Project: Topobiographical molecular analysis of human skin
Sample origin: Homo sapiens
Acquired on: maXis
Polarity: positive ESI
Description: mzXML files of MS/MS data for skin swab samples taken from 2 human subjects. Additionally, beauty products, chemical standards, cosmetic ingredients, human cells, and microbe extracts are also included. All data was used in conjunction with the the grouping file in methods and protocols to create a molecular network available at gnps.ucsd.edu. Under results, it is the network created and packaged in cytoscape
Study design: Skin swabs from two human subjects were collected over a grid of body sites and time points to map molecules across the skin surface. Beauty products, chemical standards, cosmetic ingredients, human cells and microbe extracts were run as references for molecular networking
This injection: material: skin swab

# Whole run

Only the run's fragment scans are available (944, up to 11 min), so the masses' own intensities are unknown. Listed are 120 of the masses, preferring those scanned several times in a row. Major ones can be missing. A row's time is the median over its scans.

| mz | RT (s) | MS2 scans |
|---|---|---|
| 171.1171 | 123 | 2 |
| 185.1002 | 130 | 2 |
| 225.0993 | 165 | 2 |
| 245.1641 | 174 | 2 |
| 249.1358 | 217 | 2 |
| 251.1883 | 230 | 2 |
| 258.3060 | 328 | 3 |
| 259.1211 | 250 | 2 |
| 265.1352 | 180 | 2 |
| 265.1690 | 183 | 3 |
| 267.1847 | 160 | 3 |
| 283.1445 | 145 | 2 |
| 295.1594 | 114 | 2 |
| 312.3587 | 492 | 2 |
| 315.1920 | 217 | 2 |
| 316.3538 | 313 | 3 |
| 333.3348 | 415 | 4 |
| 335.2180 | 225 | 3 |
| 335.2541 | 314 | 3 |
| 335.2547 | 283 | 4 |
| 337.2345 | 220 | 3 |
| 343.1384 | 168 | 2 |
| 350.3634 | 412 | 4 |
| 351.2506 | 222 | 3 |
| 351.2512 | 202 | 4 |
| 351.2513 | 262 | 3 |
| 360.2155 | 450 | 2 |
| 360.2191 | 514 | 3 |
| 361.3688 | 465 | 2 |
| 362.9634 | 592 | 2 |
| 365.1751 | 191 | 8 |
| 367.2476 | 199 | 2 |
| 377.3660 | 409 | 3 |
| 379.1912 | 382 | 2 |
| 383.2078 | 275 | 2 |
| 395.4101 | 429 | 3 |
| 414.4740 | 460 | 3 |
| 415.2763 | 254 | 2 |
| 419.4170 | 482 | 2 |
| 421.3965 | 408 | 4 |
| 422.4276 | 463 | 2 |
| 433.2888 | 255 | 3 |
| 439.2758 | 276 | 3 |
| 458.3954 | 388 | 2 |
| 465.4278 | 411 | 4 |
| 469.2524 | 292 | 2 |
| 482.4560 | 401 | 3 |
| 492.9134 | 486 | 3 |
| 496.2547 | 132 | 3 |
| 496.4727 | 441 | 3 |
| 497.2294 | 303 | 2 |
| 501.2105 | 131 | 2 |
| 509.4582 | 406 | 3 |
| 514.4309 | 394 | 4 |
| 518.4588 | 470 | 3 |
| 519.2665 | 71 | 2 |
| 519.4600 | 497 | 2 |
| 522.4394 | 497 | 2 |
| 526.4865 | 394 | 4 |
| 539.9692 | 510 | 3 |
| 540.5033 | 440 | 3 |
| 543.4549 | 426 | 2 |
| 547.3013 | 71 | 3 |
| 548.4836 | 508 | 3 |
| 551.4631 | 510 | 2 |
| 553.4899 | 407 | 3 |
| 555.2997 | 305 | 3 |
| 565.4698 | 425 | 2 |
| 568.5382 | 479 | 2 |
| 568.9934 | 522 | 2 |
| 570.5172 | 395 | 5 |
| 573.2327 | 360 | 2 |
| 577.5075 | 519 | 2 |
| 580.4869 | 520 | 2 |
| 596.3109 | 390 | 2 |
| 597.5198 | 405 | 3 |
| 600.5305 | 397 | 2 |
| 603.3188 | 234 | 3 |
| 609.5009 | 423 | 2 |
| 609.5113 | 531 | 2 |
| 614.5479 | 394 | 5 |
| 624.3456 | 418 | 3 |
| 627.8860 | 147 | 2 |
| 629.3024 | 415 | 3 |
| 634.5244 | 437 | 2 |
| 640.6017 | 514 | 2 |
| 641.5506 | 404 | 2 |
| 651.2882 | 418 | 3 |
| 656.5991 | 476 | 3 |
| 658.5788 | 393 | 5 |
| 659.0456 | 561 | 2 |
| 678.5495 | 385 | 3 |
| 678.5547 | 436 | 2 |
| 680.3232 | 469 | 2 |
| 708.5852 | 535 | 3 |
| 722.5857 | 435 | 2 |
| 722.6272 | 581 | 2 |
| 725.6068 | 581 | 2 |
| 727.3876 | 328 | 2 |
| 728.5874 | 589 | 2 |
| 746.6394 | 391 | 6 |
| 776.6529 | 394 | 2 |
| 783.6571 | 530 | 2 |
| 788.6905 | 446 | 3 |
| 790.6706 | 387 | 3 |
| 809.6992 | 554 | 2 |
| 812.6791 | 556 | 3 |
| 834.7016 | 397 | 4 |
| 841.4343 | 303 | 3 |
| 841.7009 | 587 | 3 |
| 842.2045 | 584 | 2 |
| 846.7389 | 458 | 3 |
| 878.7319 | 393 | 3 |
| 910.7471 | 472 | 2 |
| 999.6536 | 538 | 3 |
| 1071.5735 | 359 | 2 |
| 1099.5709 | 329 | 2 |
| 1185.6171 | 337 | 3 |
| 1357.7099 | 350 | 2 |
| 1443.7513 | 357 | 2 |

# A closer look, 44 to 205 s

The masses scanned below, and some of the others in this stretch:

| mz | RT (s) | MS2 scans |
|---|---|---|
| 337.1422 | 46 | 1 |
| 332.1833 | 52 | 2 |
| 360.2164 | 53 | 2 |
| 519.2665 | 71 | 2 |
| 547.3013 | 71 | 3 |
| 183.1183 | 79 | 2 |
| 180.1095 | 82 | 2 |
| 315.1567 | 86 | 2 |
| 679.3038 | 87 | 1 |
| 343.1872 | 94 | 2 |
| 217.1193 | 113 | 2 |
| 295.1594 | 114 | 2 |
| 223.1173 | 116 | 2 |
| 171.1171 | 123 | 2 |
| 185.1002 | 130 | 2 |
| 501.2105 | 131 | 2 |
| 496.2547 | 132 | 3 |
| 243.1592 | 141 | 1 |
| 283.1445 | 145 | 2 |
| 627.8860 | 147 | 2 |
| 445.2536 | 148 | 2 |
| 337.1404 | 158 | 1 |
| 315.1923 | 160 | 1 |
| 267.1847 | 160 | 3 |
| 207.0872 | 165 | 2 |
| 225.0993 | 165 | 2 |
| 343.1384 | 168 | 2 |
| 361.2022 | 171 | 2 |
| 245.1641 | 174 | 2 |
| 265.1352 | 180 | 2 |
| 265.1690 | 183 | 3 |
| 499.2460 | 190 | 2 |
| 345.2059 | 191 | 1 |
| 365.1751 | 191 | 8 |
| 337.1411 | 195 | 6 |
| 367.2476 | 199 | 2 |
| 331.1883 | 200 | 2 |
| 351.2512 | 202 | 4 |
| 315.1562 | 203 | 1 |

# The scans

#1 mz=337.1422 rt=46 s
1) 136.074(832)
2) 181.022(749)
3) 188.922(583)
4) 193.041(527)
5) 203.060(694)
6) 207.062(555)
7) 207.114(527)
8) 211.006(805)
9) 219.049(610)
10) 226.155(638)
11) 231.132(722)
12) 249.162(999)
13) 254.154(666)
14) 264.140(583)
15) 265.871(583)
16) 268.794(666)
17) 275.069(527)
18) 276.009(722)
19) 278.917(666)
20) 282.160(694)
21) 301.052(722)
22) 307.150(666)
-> Best ion formula, uncertain: C19H22NaO4+. Another ion of the same compound would help confirm this.

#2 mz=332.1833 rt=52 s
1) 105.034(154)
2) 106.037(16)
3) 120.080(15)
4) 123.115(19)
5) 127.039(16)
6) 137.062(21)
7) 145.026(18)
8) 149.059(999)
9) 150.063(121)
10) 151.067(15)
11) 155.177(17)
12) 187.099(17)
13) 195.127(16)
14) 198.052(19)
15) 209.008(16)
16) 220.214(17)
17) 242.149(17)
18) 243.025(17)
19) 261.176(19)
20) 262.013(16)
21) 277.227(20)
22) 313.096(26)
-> Best ion formula, uncertain: C19H26NO4+. This scan alone may not settle the call. Estimated probability 0.70.
Peaks:
- 149.059 = C9H9O2+
- 105.034 = C7H5O+

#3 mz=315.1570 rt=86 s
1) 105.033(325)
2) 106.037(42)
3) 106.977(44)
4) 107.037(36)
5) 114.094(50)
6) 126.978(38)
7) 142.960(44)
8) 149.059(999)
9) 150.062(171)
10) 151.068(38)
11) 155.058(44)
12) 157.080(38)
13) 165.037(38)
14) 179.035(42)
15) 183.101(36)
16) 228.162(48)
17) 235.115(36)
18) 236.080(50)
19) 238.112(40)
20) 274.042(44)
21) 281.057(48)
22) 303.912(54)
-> Best ion formula, uncertain: C19H23O4+. This scan alone may not settle the call. Estimated probability 0.65.
Ranked candidates for C19H22O4 [M+H]+:
- 0.08 2-(4-butoxyphenoxy)ethyl benzoate, CCCCOc1ccc(OCCOC(=O)c2ccccc2)cc1
- 0.03 2-[1-(4-ethylphenoxy)ethoxy]ethyl benzoate, CCc1ccc(OC(C)OCCOC(=O)c2ccccc2)cc1
- 0.03 2-[2-(1-phenylethoxy)ethoxy]ethyl benzoate, CC(OCCOCCOC(=O)c1ccccc1)c1ccccc1
- 0.86 other
Peaks:
- 149.059 = C9H9O2+
- 105.033 = C7H5O+

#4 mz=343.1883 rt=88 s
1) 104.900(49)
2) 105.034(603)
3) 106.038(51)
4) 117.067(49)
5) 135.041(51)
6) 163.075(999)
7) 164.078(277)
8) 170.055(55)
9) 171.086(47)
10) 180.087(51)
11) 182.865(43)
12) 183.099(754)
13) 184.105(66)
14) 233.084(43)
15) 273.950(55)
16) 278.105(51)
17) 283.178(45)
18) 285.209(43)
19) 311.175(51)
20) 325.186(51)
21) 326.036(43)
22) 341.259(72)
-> Best ion formula, uncertain: C21H27O4+. Estimated probability 0.88.
Peaks:
- 183.099 = C10H15O3+
- 163.075 = C10H11O2+
- 105.034 = C7H5O+

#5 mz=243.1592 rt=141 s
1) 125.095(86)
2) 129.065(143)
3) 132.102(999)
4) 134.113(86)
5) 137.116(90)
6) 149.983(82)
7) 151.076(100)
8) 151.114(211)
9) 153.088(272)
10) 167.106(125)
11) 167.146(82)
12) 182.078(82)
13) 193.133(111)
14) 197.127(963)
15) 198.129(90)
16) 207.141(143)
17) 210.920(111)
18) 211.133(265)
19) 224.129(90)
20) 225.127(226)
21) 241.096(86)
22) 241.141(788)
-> Best ion formula, uncertain: C13H23O4+. Another ion of the same compound would help confirm this. Much of the strong signal is not assigned to this ion.

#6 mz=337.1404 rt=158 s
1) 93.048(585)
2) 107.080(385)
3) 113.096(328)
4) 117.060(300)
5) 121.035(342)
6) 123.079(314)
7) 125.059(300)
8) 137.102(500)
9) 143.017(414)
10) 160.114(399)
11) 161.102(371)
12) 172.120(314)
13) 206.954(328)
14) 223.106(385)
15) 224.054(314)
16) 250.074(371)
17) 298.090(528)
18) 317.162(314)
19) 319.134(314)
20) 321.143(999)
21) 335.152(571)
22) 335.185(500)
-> Composition C19H22NaO4+; not identified further. Another ion of the same compound would help confirm this.

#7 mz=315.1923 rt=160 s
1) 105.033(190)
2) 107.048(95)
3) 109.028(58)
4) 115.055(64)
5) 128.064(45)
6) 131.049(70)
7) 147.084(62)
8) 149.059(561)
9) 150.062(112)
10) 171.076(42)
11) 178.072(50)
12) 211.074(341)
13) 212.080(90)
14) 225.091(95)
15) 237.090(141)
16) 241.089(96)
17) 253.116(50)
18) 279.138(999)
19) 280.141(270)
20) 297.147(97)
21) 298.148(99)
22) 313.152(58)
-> Probably not a sample metabolite as such: calcium adduct ion, CaC12H32N2O3Na+. Estimated probability 0.53.

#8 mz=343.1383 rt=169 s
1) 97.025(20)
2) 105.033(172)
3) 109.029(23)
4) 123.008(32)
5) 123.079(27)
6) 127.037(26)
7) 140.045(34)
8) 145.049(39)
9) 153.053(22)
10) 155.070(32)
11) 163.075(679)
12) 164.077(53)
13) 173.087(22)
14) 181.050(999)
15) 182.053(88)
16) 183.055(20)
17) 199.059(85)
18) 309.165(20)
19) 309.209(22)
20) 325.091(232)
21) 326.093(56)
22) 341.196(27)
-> Best ion formula, uncertain: C17H19N4O4+. This scan alone may not settle the call. Estimated probability 0.72.
Peaks:
- 199.059 = C10H7N4O+
- 163.075 = C10H11O2+
- 105.033 = C7H5O+

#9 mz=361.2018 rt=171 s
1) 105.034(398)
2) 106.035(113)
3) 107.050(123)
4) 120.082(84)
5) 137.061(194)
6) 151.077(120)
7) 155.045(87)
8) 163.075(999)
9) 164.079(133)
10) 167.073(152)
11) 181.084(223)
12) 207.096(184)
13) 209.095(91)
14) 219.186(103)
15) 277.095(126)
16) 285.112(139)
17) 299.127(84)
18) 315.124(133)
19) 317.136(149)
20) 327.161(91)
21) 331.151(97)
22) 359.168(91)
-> Best ion formula, uncertain: C21H29O5+. Estimated probability 0.61.
Peaks:
- 331.151 = C19H23O5+ (C2H6 lost)
- 327.161 = C20H23O4+
- 317.136 = C18H21O5+ (C3H8 lost)
- 299.127 = C18H19O4+
- 181.084 = C10H13O3+
- 163.075 = C10H11O2+
- 107.050 = C7H7O+
- 105.034 = C7H5O+

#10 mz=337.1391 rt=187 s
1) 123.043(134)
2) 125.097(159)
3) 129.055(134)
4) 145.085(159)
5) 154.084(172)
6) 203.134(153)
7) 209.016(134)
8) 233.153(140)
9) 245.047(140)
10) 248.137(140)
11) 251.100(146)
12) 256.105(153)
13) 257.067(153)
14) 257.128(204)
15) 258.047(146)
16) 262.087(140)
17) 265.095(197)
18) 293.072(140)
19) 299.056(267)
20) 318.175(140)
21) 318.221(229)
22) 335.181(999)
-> Best ion formula, uncertain: C19H22NaO4+. Another ion of the same compound would help confirm this.

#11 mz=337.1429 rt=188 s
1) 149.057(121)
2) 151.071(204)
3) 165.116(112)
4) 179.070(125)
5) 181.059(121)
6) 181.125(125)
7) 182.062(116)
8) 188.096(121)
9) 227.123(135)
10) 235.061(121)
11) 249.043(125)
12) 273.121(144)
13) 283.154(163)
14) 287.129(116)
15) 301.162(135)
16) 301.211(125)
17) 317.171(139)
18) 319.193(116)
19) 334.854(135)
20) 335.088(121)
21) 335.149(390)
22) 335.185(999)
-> Best ion formula, uncertain: C19H22NaO4+. Another ion of the same compound would help confirm this.

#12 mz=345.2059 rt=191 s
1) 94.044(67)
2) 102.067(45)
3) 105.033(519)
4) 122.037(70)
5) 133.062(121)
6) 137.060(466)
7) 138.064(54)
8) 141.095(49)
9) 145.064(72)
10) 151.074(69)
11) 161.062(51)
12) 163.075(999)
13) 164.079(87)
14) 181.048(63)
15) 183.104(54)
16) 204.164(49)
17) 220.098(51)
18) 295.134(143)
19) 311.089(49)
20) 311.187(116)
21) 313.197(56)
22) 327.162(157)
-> Best ion formula, uncertain: C21H29O4+. Estimated probability 0.76.
Peaks:
- 181.048 = C9H9O4+
- 163.075 = C10H11O2+
- 151.074 = C9H11O2+
- 145.064 = C10H9O+
- 137.060 = C8H9O2+
- 133.062 = C9H9O+
- 105.033 = C7H5O+

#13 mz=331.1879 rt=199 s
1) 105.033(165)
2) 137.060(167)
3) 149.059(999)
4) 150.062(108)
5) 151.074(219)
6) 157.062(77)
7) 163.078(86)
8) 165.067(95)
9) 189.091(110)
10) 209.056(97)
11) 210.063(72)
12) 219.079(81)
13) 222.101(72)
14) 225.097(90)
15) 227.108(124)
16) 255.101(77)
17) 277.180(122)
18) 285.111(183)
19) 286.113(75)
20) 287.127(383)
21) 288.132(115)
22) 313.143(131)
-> Best ion formula, uncertain: C20H27O4+. This scan alone may not settle the call. Estimated probability 0.67.
Peaks:
- 287.127 = C17H19O4+ (C3H8 lost)
- 277.180 = C17H25O3+ (C3H2O lost)
- 227.108 = C15H15O2+
- 189.091 = C12H13O2+
- 165.067 = C13H9+
- 157.062 = C11H9O+
- 151.074 = C9H11O2+
- 149.059 = C9H9O2+
- 137.060 = C8H9O2+
- 105.033 = C7H5O+

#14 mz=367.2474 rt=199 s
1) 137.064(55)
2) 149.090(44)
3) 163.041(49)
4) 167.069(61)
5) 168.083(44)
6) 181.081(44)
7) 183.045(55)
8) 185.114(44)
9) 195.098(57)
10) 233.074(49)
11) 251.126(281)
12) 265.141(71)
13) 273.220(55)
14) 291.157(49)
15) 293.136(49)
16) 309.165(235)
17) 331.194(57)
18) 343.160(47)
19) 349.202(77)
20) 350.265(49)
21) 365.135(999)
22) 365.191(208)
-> Best ion formula, uncertain: C21H35O5+. The call may need more than this one scan.

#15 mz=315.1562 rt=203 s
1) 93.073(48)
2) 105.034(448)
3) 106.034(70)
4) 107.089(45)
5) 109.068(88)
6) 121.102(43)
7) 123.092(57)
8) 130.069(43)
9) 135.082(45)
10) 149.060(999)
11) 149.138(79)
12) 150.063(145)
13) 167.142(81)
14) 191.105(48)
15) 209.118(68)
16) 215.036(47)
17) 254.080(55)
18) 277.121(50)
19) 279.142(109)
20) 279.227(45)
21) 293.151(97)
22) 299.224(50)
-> Best ion formula, uncertain: C19H23O4+. This scan alone may not settle the call. Estimated probability 0.89.
Peaks:
- 209.118 = C12H17O3+
- 191.105 = C12H15O2+
- 167.142 = C11H19O+
- 149.060 = C9H9O2+
- 121.102 = C9H13+
- 105.034 = C7H5O+

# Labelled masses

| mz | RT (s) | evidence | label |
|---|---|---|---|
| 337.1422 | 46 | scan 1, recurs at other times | tentatively C19H22NaO4+ (perhaps background, or a peak's tail) |
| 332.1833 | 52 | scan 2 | tentatively C19H26NO4+ |
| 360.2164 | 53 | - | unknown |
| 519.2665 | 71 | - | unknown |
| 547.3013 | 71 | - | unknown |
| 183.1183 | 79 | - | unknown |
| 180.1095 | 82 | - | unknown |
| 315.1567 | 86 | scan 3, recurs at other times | tentatively C19H23O4+ (perhaps background, or a peak's tail) |
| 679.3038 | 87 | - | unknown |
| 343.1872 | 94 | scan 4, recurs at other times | tentatively C21H27O4+ (perhaps background, or a peak's tail) |
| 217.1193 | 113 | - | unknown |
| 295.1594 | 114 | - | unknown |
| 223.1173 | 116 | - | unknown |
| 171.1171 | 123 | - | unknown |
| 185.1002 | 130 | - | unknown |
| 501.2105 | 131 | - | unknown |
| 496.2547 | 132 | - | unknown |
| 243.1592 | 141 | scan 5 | tentatively C13H23O4+ (the spectrum may be mixed) |
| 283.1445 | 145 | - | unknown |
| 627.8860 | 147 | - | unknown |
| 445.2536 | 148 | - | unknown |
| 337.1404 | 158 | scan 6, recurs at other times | probably C19H22NaO4+ (perhaps background, or a peak's tail) |
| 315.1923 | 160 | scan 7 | probably a calcium adduct ion |
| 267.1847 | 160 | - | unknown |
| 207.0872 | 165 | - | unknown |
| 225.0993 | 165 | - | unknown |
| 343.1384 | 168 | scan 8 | tentatively C17H19N4O4+ |
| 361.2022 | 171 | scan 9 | tentatively C21H29O5+ |
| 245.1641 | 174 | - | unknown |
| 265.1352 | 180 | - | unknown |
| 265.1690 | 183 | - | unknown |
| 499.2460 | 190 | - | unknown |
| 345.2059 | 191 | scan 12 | tentatively C21H29O4+ |
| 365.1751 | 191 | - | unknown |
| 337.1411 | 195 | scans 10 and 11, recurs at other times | tentatively C19H22NaO4+ (perhaps background, or a peak's tail) |
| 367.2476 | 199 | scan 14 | tentatively C21H35O5+ |
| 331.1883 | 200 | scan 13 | tentatively C20H27O4+ |
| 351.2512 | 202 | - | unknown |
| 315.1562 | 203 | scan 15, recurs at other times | tentatively C19H23O4+ (perhaps background, or a peak's tail) |